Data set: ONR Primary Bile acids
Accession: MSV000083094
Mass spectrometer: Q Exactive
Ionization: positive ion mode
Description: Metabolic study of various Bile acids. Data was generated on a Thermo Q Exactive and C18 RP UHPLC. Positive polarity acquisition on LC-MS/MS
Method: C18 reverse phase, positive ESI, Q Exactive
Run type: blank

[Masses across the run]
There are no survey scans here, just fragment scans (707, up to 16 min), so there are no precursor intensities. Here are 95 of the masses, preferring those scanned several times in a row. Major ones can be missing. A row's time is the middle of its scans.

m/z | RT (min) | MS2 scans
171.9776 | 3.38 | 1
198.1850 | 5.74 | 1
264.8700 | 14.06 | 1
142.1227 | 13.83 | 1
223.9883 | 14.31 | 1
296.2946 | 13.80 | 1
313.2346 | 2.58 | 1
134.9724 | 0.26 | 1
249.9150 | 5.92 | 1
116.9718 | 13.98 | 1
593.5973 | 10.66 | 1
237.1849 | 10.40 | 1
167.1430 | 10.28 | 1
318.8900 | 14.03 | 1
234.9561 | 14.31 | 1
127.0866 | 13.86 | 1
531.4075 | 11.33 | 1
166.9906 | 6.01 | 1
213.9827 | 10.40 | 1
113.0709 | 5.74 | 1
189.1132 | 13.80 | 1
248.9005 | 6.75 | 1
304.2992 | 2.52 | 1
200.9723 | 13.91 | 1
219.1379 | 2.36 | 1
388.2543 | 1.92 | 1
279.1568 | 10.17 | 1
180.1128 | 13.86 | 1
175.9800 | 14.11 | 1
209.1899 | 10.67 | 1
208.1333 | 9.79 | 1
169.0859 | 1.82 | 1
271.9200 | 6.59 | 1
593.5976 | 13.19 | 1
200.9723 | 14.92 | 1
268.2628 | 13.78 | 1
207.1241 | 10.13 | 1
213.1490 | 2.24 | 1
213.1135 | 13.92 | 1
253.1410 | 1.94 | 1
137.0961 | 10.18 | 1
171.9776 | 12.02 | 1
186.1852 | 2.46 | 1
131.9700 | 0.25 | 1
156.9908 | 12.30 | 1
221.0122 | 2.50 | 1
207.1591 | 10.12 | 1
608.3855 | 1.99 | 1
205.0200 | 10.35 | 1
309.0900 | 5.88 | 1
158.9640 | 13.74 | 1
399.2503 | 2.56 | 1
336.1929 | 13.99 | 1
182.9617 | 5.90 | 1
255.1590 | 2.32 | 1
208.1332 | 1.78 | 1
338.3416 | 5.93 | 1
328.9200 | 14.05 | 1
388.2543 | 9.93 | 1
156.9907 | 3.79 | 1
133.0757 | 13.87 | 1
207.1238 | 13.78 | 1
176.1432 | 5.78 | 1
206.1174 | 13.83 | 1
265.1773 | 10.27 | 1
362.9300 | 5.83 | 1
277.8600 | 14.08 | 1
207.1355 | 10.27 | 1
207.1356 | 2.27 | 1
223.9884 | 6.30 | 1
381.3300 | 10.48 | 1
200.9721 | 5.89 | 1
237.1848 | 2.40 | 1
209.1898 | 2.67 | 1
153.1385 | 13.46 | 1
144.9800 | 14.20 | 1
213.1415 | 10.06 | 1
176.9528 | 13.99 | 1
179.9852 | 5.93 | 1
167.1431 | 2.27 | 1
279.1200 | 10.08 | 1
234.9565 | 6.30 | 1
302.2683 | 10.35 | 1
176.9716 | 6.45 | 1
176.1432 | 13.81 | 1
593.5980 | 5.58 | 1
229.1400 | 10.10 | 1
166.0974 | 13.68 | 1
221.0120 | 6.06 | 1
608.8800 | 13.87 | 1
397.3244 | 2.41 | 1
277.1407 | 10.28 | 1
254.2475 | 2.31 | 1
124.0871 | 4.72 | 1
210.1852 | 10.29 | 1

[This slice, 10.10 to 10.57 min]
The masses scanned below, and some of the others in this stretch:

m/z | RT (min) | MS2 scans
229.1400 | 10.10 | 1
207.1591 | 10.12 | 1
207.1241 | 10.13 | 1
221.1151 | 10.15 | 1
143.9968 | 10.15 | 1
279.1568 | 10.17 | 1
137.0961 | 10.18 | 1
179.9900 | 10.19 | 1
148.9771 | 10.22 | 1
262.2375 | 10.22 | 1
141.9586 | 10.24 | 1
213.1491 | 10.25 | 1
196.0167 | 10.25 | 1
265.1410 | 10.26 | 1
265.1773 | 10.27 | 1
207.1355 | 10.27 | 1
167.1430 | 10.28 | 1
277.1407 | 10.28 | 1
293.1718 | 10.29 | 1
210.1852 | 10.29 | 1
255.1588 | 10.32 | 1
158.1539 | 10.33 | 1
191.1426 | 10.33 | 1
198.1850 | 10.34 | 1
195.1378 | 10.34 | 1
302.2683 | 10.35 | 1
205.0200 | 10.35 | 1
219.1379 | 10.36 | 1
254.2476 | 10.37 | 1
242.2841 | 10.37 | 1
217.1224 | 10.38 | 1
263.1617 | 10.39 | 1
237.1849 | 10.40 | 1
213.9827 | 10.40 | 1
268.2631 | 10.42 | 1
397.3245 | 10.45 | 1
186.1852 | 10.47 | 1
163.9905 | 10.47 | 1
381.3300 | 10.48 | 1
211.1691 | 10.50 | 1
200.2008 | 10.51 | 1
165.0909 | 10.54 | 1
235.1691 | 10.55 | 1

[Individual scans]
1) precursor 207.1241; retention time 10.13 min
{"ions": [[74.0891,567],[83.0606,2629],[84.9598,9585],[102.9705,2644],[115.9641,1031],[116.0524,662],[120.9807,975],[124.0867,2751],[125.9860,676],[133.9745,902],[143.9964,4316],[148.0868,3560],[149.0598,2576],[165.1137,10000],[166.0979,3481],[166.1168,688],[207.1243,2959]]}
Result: Composition C10H15N4O+; not identified further. Estimated probability 0.96.
Annotated peaks:
- 83.0606 = C4H7N2+
- 124.0867 = C6H10N3+ loss of C4H5NO
- 148.0868 = C8H10N3+ loss of C2H5NO
- 165.1137 = C8H13N4+ loss of C2H2O
- 166.0979 = C8H12N3O+ loss of C2H3N
- 207.1243 = C10H15N4O+ precursor

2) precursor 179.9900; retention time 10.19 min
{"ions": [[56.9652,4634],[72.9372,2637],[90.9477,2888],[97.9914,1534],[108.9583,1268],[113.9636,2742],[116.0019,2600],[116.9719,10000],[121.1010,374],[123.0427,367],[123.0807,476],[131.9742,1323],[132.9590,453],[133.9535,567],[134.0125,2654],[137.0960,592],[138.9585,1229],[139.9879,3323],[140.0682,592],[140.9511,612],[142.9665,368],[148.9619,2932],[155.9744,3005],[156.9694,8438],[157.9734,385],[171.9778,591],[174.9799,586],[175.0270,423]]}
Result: Reads as inorganic or metal-containing ion. Estimated probability 0.80.

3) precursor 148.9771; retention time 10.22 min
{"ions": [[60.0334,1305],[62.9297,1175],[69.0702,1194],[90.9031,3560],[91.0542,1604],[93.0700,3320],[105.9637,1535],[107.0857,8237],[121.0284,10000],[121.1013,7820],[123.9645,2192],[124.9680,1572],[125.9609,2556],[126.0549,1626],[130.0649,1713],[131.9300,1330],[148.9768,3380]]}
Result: No annotation.

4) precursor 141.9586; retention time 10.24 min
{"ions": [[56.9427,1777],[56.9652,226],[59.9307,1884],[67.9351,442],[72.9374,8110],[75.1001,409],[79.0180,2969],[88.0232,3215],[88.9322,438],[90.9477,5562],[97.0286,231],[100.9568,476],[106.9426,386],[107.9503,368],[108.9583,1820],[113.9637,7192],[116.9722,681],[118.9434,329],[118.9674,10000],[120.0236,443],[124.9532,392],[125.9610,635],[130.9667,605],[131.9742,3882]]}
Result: Reads as inorganic or metal-containing ion. Estimated probability 0.80.

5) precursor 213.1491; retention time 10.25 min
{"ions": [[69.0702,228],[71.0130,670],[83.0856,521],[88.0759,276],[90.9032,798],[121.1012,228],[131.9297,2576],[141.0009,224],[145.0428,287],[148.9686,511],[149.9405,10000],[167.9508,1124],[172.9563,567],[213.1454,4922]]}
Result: Reads as inorganic or metal-containing ion. Estimated probability 0.80.

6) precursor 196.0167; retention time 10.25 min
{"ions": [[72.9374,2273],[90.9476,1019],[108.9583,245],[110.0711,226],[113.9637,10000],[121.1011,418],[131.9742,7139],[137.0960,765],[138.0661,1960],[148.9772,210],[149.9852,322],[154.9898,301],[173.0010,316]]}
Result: Reads as inorganic or metal-containing ion. Estimated probability 0.80.

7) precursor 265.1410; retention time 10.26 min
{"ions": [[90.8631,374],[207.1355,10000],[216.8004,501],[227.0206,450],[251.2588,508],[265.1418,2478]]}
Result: Best ion formula, uncertain: C13H22NaO4+. Estimated probability 0.79.
Annotated peaks:
- 207.1355 = C11H20NaO2+ loss of C2H2O2
- 265.1418 = C13H22NaO4+ precursor

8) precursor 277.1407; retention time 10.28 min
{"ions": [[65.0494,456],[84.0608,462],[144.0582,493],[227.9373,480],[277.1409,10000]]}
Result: Composition C14H22NaO4+; not identified further. This ion alone may not settle the call.

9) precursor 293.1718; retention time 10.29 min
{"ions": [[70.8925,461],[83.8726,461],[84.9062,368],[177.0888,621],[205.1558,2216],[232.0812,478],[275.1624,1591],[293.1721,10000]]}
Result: Best ion formula, uncertain: C15H26NaO4+. Estimated probability 0.51.
Annotated peaks:
- 177.0888 = C9H14NaO2+
- 205.1558 = C12H22NaO+ loss of C3H4O3
- 275.1624 = C15H24NaO3+ loss of H2O
- 293.1721 = C15H26NaO4+ precursor

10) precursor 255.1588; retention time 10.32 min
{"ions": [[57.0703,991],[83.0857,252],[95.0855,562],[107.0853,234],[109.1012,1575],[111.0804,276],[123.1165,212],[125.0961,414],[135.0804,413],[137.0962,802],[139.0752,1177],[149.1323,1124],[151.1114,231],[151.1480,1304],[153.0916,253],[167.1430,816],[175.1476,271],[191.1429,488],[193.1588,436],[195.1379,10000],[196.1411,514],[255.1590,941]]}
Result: Composition C14H23O4+; not identified further. Estimated probability 0.99.
Annotated peaks:
- 57.0703 = C4H9+
- 95.0855 = C7H11+
- 109.1012 = C8H13+
- 125.0961 = C8H13O+
- 135.0804 = C9H11O+
- 137.0962 = C9H13O+
- 139.0752 = C8H11O2+
- 149.1323 = C11H17+
- 151.1480 = C11H19+
- 167.1430 = C11H19O+ loss of C3H4O3
- 191.1429 = C13H19O+ loss of CH2O2 + H2O
- 193.1588 = C13H21O+ loss of CH2O3
- 195.1379 = C12H19O2+ loss of C2H4O2
- 255.1590 = C14H23O4+ precursor

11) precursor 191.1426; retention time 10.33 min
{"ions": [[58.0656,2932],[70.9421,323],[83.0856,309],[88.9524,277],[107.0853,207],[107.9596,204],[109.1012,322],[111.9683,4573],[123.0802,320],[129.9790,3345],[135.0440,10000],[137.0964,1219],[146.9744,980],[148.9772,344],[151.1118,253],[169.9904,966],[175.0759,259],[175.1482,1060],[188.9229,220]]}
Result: Best ion formula, uncertain: C13H19O+. A better scan would help confirm this. Much of the strong signal is not assigned to this ion.

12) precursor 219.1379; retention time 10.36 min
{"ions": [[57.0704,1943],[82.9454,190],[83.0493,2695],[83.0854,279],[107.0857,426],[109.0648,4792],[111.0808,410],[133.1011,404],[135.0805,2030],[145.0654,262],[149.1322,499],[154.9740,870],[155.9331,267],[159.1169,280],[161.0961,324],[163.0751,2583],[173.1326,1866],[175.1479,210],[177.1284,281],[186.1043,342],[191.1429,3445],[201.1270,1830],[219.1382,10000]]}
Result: Composition C14H19O2+; not identified further. Estimated probability 1.00.
Annotated peaks:
- 57.0704 = C4H9+
- 83.0493 = C5H7O+
- 83.0854 = C6H11+
- 107.0857 = C8H11+
- 109.0648 = C7H9O+
- 111.0808 = C7H11O+
- 133.1011 = C10H13+ loss of C4H6O2
- 135.0805 = C9H11O+ loss of C5H8O
- 145.0654 = C10H9O+ loss of C4H10O
- 149.1322 = C11H17+ loss of C3H2O2
- 159.1169 = C12H15+ loss of C2H4O2
- 161.0961 = C11H13O+ loss of C3H6O
- 163.0751 = C10H11O2+ loss of C4H8
- 173.1326 = C13H17+ loss of CH2O2
- 175.1479 = C13H19+ loss of CO2
- 177.1284 = C12H17O+ loss of C2H2O
- 191.1429 = C13H19O+ loss of CO
- 201.1270 = C14H17O+ loss of H2O
- 219.1382 = C14H19O2+ precursor

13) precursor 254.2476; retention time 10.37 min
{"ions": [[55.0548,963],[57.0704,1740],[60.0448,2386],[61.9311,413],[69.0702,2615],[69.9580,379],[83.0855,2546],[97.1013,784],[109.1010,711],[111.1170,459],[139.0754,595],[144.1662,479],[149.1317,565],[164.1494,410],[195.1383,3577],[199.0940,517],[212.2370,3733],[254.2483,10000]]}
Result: Composition C16H32NO+; not identified further. Estimated probability 1.00.
Annotated peaks:
- 55.0548 = C4H7+
- 57.0704 = C4H9+
- 60.0448 = C2H6NO+
- 69.0702 = C5H9+
- 83.0855 = C6H11+
- 97.1013 = C7H13+
- 109.1010 = C8H13+
- 111.1170 = C8H15+
- 212.2370 = C14H30N+ loss of C2H2O
- 254.2483 = C16H32NO+ precursor
Candidates, with the chance of each:
- N-[(Z)-tetradec-9-enyl]acetamide, CCCCC=CCCCCCCCCNC(C)=O as [M+H]+, p=0.09
- N-(3-hydroxytetradecan-2-yl)acetamide, CCCCCCCCCCCC(O)C(C)NC(C)=O as [M+H-H2O]+, p=0.09
- not listed, p=0.82

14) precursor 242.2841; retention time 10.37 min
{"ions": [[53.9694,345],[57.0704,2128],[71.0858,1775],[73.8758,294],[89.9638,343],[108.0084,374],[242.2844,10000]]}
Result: Composition C16H36N+; not identified further. Estimated probability 1.00. Likely class: Organonitrogen compounds.
Annotated peaks:
- 57.0704 = C4H9+
- 71.0858 = C5H11+
- 242.2844 = C16H36N+ precursor

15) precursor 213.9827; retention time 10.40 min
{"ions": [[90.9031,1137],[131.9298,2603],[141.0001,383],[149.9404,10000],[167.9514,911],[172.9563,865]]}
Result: Reads as inorganic or metal-containing ion. Estimated probability 0.80.

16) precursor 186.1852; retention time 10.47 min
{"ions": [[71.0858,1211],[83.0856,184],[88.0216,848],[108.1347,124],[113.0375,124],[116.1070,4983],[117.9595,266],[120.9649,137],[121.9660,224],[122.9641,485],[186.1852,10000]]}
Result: Ion C11H24NO+, likely [M+H]+ of C11H23NO; structure open. Estimated probability 0.97.
Annotated peaks:
- 71.0858 = C5H11+
- 116.1070 = C6H14NO+ loss of C5H10
- 186.1852 = C11H24NO+ precursor
Candidates for C11H23NO [M+H]+, with the chance of each:
- CCC(C)CNC(=O)C(C)C(C)C (in silico), p=0.12
- N-[(2S)-2-methylbutyl]hexanamide, CCCCCC(=O)NCC(C)CC, p=0.08
- 3-methyl-N-(2-methylbutyl)pentanamide, CCC(C)CNC(=O)CC(C)CC, p=0.08
- N-pentylhexanamide, CCCCCNC(=O)CCCCC, p=0.07
- not listed, p=0.65

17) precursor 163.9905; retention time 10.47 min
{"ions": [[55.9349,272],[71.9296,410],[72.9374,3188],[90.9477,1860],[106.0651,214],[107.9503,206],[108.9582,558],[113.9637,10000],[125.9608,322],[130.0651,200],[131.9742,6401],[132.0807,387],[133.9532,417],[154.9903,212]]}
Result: Reads as inorganic or metal-containing ion. Estimated probability 0.80.

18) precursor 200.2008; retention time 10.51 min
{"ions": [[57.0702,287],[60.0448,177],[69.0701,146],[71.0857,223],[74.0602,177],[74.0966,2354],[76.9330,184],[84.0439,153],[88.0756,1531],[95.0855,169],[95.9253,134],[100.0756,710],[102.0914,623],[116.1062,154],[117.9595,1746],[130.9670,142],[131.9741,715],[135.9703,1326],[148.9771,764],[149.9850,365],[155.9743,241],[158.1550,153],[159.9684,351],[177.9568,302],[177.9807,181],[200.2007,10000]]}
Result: Ion C12H26NO+, likely [M+H]+ of C12H25NO; structure open.

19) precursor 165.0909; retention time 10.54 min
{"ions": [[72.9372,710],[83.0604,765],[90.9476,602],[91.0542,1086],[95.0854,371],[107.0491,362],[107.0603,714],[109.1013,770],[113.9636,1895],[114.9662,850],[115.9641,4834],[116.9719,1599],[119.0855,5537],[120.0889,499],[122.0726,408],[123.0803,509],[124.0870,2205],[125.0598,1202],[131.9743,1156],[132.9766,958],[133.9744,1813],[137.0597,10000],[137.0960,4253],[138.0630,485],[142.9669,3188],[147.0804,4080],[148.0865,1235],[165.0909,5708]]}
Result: Ion C10H13O2+, likely [M+H]+ of C10H12O2; structure open. Estimated probability 0.80.
Annotated peaks:
- 91.0542 = C7H7+ loss of C3H6O2
- 109.1013 = C8H13+ loss of C2O2
- 119.0855 = C9H11+ loss of CH2O2
- 123.0803 = C8H11O+ loss of C2H2O
- 125.0598 = C7H9O2+ loss of C3H4
- 137.0597 = C8H9O2+ loss of C2H4
- 137.0960 = C9H13O+ loss of CO
- 147.0804 = C10H11O+ loss of H2O
- 165.0909 = C10H13O2+ precursor
Candidates for C10H12O2 [M+H]+, with the chance of each:
- Thymoquinone, CC1=CC(=O)C(C(C)C)=CC1=O, p=0.13
- 3-methyl-6-propan-2-ylcyclohexa-3,5-diene-1,2-dione, CC1=CC=C(C(C)C)C(=O)C1=O, p=0.09
- 2-methyl-6-propan-2-ylcyclohexa-2,5-diene-1,4-dione, CC1=CC(=O)C=C(C(C)C)C1=O, p=0.07
- 2-ethylidene-4-propan-2-ylcyclopent-4-ene-1,3-dione, CC=C1C(=O)C=C(C(C)C)C1=O, p=0.05
- 2,6-dimethyl-2,3-dihydro-1-benzofuran-4-ol, Cc1cc(O)c2c(c1)OC(C)C2, p=0.04
- not listed, p=0.62

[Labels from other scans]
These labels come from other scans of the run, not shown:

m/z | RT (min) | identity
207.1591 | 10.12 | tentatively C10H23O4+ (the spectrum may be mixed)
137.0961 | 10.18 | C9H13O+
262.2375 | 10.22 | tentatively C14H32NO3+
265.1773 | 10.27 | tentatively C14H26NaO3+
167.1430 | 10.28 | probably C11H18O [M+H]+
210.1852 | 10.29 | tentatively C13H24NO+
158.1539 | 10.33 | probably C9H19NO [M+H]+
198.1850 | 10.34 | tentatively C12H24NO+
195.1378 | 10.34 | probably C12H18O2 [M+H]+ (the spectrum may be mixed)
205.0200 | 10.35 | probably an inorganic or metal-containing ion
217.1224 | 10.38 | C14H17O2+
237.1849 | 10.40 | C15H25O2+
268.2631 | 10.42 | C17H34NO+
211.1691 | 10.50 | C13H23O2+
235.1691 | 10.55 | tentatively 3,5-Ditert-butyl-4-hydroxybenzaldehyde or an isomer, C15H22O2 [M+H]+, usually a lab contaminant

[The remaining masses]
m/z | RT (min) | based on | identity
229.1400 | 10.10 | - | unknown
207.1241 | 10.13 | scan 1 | C10H15N4O+
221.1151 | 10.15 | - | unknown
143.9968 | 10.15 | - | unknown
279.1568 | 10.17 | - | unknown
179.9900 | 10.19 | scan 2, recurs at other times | probably an inorganic or metal-containing ion (perhaps background, or a peak's tail)
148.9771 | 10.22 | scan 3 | unknown
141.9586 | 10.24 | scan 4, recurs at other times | probably an inorganic or metal-containing ion (perhaps background, or a peak's tail)
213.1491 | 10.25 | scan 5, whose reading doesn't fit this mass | unknown
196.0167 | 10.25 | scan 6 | probably an inorganic or metal-containing ion
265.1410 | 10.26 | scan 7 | tentatively C13H22NaO4+
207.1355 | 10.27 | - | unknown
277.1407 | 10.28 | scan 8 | probably C14H22NaO4+
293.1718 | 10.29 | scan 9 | tentatively C15H26NaO4+
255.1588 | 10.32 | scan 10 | C14H23O4+
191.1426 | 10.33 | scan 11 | tentatively C13H19O+ (the spectrum may be mixed)
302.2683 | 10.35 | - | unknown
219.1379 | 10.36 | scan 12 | C14H19O2+
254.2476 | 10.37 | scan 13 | C16H32NO+
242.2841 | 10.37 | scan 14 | C16H36N+
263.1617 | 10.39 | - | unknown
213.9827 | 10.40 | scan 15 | probably an inorganic or metal-containing ion
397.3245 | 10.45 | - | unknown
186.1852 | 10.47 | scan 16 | probably C11H23NO [M+H]+
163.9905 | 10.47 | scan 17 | probably an inorganic or metal-containing ion
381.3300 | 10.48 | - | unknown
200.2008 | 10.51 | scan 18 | probably C12H25NO [M+H]+
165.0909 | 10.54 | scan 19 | probably C10H12O2 [M+H]+